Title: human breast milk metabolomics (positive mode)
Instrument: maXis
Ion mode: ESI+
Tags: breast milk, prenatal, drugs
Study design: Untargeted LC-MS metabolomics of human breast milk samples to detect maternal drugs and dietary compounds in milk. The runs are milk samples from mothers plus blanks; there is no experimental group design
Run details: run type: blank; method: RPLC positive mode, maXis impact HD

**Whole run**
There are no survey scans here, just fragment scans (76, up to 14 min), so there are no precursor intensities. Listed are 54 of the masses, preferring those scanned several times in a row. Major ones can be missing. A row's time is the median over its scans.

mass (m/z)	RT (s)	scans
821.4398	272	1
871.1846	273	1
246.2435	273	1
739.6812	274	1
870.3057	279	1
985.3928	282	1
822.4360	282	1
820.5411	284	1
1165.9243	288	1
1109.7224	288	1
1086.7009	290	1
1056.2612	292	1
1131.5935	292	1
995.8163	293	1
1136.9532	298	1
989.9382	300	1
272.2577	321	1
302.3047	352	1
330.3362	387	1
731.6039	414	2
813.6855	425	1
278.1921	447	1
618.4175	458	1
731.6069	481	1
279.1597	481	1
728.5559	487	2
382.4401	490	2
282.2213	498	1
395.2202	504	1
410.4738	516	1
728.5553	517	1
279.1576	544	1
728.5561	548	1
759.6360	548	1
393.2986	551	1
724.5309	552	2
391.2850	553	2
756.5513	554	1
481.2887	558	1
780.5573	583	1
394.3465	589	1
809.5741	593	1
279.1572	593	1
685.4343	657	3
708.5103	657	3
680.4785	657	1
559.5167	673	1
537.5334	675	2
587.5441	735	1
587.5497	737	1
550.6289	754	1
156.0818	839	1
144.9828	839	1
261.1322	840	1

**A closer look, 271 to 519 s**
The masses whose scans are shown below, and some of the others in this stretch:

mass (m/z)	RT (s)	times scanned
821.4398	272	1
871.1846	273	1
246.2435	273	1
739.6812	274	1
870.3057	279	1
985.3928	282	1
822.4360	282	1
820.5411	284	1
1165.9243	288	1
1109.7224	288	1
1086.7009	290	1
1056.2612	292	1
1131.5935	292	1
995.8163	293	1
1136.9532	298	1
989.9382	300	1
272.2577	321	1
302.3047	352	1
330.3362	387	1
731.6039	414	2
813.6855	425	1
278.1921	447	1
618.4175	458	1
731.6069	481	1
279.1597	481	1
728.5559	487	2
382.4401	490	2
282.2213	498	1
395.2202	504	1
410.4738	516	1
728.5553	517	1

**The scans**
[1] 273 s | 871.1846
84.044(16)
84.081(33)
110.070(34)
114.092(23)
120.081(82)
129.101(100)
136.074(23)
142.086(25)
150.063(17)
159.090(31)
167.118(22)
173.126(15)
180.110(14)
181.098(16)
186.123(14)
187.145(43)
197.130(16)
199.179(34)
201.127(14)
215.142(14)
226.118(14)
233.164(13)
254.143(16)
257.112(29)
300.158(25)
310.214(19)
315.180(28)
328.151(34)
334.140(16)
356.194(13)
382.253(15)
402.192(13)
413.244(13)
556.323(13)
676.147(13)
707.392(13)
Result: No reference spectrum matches. No formula scored well. Low-mass fragments fit 84.081 C5H10N+. Often a marker: 84.081 (lysine or pipecolate immonium); isomers are possible.

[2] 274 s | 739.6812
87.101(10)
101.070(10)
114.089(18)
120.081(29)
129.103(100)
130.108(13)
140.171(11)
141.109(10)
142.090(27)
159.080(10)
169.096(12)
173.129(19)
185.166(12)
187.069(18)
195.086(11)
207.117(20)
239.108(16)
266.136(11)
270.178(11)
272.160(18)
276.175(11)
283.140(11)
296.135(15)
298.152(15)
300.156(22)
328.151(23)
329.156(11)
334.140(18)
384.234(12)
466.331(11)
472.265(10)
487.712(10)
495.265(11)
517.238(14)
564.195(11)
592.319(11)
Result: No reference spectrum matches. No formula scored well. Low-mass fragments fit 101.070 C4H9N2O+.

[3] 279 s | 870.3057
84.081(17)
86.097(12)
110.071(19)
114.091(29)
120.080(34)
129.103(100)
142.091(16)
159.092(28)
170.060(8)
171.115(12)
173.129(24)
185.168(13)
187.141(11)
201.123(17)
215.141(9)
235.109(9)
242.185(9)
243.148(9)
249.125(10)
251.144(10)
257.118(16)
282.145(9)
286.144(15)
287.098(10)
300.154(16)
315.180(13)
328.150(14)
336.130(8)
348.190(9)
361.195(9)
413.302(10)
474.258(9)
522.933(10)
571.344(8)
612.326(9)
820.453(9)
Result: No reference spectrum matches. No formula scored well. Low-mass fragments fit 86.097 C5H12N+, 84.081 C5H10N+. Often a marker: 84.081 (lysine or pipecolate immonium); isomers are possible.

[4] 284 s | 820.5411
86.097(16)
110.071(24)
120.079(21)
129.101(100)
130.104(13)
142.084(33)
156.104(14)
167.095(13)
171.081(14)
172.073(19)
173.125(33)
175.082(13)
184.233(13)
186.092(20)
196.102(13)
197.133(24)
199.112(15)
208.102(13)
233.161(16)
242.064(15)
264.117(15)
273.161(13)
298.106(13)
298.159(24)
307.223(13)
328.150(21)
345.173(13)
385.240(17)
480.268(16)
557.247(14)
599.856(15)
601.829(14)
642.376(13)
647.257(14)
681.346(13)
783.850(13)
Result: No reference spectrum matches. No formula scored well. Low-mass fragments fit 156.104 C8H14NO2+, 86.097 C5H12N+. Often a marker: 86.097 (leucine or isoleucine immonium); isomers are possible.

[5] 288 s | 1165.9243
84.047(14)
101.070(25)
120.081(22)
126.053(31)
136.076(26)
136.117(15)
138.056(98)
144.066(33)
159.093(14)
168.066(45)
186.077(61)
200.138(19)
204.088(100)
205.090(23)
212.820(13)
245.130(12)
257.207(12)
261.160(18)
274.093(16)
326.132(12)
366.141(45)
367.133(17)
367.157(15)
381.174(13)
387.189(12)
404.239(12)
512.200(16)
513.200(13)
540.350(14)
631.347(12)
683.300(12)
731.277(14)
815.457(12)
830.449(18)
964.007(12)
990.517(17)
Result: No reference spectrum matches. No formula scored well. Low-mass fragments fit 120.081 C8H10N+, 101.070 C4H9N2O+. Often a marker: 120.081 (phenylalanine immonium); isomers are possible.

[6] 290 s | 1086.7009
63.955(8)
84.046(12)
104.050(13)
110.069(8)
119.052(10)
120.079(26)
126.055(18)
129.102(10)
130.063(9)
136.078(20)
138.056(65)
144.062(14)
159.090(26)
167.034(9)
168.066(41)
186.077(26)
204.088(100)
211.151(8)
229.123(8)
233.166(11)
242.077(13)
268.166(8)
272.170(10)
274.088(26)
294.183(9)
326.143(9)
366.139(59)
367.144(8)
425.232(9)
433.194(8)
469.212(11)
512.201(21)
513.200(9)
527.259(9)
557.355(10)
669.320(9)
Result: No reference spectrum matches. No formula scored well. Low-mass fragments fit 84.046 C4H6NO+.

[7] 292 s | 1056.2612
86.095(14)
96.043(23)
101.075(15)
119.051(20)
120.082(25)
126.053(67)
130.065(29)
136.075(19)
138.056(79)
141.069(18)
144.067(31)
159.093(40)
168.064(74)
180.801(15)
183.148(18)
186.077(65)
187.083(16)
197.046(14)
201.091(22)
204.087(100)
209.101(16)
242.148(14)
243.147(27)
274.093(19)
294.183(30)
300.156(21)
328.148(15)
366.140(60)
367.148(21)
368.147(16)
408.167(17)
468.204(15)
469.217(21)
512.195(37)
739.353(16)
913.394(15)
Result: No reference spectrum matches. No formula scored well. Low-mass fragments fit 120.082 C8H10N+. Often a marker: 120.082 (phenylalanine immonium); isomers are possible.

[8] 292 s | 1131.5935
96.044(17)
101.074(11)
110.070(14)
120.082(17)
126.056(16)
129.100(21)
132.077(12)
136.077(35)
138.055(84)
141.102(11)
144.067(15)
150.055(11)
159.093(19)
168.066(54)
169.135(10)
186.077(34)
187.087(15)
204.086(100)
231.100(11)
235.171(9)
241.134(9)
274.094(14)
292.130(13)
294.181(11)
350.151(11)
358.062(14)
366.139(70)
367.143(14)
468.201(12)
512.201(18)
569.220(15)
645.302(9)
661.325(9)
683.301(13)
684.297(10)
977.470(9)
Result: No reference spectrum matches. No formula scored well. Low-mass fragments fit 169.135 C9H17N2O+, 120.082 C8H10N+. Often a marker: 120.082 (phenylalanine immonium); isomers are possible.

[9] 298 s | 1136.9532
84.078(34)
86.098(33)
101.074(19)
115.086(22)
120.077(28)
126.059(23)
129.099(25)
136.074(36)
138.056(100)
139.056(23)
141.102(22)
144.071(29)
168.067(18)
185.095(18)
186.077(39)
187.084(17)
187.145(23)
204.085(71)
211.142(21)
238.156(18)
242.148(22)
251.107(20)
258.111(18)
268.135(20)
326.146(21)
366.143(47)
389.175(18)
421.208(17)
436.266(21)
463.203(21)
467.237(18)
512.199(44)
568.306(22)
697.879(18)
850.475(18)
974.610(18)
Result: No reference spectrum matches. No formula scored well. Low-mass fragments fit 115.086 C5H11N2O+, 86.098 C5H12N+. Often a marker: 86.098 (leucine or isoleucine immonium); isomers are possible.

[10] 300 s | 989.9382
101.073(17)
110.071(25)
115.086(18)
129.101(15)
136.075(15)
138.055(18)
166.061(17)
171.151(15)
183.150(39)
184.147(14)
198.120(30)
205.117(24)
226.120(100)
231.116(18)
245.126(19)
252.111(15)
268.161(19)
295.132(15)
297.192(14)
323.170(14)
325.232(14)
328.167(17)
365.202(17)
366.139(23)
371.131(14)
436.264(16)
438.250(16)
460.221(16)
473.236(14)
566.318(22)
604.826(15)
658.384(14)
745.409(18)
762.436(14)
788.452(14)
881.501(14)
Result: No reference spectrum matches. No formula scored well. Low-mass fragments fit 115.086 C5H11N2O+, 101.073 C4H9N2O+.

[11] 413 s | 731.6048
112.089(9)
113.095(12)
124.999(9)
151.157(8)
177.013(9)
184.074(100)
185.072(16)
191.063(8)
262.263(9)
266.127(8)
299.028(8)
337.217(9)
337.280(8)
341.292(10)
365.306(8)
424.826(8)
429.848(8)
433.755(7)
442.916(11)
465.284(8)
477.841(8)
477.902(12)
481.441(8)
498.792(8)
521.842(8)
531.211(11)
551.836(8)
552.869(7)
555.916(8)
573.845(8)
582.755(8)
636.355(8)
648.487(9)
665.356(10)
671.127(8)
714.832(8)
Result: [M+H]+ of SM 36:1;O2, C41H83N2O6P (rule-based lipid annotation).
Annotated peaks: 113.095: C7H13O+; 184.074: C5H15NO4P+

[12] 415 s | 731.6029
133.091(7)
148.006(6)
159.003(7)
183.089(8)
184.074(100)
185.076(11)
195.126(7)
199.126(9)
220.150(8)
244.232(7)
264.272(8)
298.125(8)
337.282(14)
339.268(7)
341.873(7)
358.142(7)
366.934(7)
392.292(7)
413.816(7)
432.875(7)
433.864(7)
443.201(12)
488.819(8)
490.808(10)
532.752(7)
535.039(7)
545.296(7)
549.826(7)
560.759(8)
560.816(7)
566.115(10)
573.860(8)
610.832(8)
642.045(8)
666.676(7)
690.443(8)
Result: Best ion formula, uncertain: C41H84N2O6P+.
Annotated peaks: 183.089: C5H16N2O3P+; 184.074: C5H15NO4P+; 337.282: C20H37N2O2+

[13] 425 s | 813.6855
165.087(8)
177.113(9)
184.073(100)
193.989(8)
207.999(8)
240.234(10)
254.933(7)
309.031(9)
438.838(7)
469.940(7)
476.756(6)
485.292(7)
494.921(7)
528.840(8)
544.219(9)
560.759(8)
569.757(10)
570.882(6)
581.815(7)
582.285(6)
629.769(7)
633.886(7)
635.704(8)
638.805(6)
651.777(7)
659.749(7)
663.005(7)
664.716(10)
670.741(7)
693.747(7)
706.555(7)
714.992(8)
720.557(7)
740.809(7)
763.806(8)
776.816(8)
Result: Lipid: SM 42:2;O2 (C47H93N2O6P, [M+H]+).
Annotated peaks: 184.073: C5H15NO4P+; 207.999: C5H7NO6P+; 240.234: C15H30NO+; 635.704: C44H91O+

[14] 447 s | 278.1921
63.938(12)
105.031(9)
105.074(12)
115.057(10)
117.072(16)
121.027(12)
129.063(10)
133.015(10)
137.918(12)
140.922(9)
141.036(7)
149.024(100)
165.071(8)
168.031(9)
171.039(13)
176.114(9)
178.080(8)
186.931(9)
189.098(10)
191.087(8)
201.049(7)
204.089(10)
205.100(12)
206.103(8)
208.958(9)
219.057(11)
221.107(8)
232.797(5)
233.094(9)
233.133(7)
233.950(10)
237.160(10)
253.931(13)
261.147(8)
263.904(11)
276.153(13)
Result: Best ion formula, uncertain: C20H24N+. A better scan would help confirm this. Much of the strong signal is not assigned to this ion.

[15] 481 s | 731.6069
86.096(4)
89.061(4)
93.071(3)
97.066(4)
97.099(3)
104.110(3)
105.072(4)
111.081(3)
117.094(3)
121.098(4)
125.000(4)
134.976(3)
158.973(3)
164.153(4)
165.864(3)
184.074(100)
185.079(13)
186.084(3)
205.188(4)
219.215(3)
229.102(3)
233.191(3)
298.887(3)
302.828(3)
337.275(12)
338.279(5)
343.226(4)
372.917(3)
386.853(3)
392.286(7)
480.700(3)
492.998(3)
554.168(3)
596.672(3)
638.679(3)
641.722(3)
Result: SM 36:1;O2, C41H83N2O6P, [M+H]+; sphingomyelin by its class-specific fragments.
Annotated peaks: 86.096: C5H12N+; 97.066: C6H9O+; 184.074: C5H15NO4P+

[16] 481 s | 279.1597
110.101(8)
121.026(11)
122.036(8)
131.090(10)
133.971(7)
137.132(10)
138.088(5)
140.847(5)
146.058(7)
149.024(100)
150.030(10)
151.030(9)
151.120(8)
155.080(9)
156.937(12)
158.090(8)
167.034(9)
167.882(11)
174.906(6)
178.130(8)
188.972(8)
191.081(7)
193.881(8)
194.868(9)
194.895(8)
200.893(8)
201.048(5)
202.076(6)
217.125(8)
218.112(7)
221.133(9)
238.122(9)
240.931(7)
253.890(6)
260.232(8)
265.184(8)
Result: C16H23O4+; most likely C16H22O4 as [M+H]+. No structure assigned. Class: Benzene and substituted derivatives.
Ranked candidates for C16H22O4 [M+H]+: Octyl hydrogen phthalate, CCCCCCCCOC(=O)c1ccccc1C(=O)O: 6%; Diisobutyl phthalate, CC(C)COC(=O)c1ccccc1C(=O)OCC(C)C: 5%; Dibutyl phthalate, CCCCOC(=O)c1ccccc1C(=O)OCCCC: 4%; other: 85%
Annotated peaks: 137.132: C10H17+; 149.024: C8H5O3+; 167.034: C8H7O4+; 217.125: C14H17O2+ loss of C2H6O2

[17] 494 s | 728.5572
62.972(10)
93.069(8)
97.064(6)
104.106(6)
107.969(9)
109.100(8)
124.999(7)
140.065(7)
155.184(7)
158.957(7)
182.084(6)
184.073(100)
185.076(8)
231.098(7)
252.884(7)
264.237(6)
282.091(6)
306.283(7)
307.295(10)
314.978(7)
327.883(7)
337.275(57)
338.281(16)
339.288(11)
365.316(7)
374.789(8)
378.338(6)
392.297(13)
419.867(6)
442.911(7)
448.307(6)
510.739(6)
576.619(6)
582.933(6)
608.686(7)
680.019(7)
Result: Precursor ion composition C41H79NO7P+; no structure assigned.
Annotated peaks: 93.069: C7H9+; 97.064: C6H9O+; 104.106: C5H14NO+; 124.999: C2H6O4P+; 184.073: C5H15NO4P+; 231.098: C7H20O6P+; 306.283: C20H36NO+; 337.275: C21H37O3+; 339.288: C21H39O3+; 365.316: C20H46O3P+; 378.338: C24H44NO2+

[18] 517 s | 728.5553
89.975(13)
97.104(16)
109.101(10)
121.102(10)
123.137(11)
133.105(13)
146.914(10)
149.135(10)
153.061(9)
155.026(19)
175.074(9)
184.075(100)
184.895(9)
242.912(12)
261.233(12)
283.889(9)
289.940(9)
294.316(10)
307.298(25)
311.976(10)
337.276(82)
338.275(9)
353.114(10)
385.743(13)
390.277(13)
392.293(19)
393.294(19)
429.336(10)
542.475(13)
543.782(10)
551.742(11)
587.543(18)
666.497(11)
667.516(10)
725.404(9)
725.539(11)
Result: Best ion formula, uncertain: C41H79NO7P+. A better scan would help confirm this.
Annotated peaks: 109.101: C8H13+; 121.102: C9H13+; 294.316: C20H40N+; 307.298: C21H39O+; 337.276: C21H37O3+; 587.543: C39H71O3+

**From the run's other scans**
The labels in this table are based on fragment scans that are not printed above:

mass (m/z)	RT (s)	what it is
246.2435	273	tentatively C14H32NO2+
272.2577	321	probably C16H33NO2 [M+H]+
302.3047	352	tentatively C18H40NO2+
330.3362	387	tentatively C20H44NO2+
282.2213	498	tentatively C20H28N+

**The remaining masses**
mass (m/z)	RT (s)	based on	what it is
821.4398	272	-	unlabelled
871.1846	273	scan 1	unlabelled
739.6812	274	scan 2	unlabelled
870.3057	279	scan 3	unlabelled
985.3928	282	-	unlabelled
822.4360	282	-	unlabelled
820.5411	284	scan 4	unlabelled
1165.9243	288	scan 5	unlabelled
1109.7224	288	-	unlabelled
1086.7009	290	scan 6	unlabelled
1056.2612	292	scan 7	unlabelled
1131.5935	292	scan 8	unlabelled
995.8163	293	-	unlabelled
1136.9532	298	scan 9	unlabelled
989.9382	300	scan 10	unlabelled
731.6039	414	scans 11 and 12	SM 36:1;O2, C41H83N2O6P [M+H]+
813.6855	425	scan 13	SM 42:2;O2, C47H93N2O6P [M+H]+
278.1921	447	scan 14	tentatively C20H24N+ (the spectrum may be mixed)
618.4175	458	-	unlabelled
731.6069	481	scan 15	SM 36:1;O2, C41H83N2O6P [M+H]+
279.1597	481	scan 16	probably C16H22O4 [M+H]+
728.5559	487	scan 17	C41H79NO7P+
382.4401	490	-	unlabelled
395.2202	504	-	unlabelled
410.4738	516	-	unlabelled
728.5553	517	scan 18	tentatively C41H79NO7P+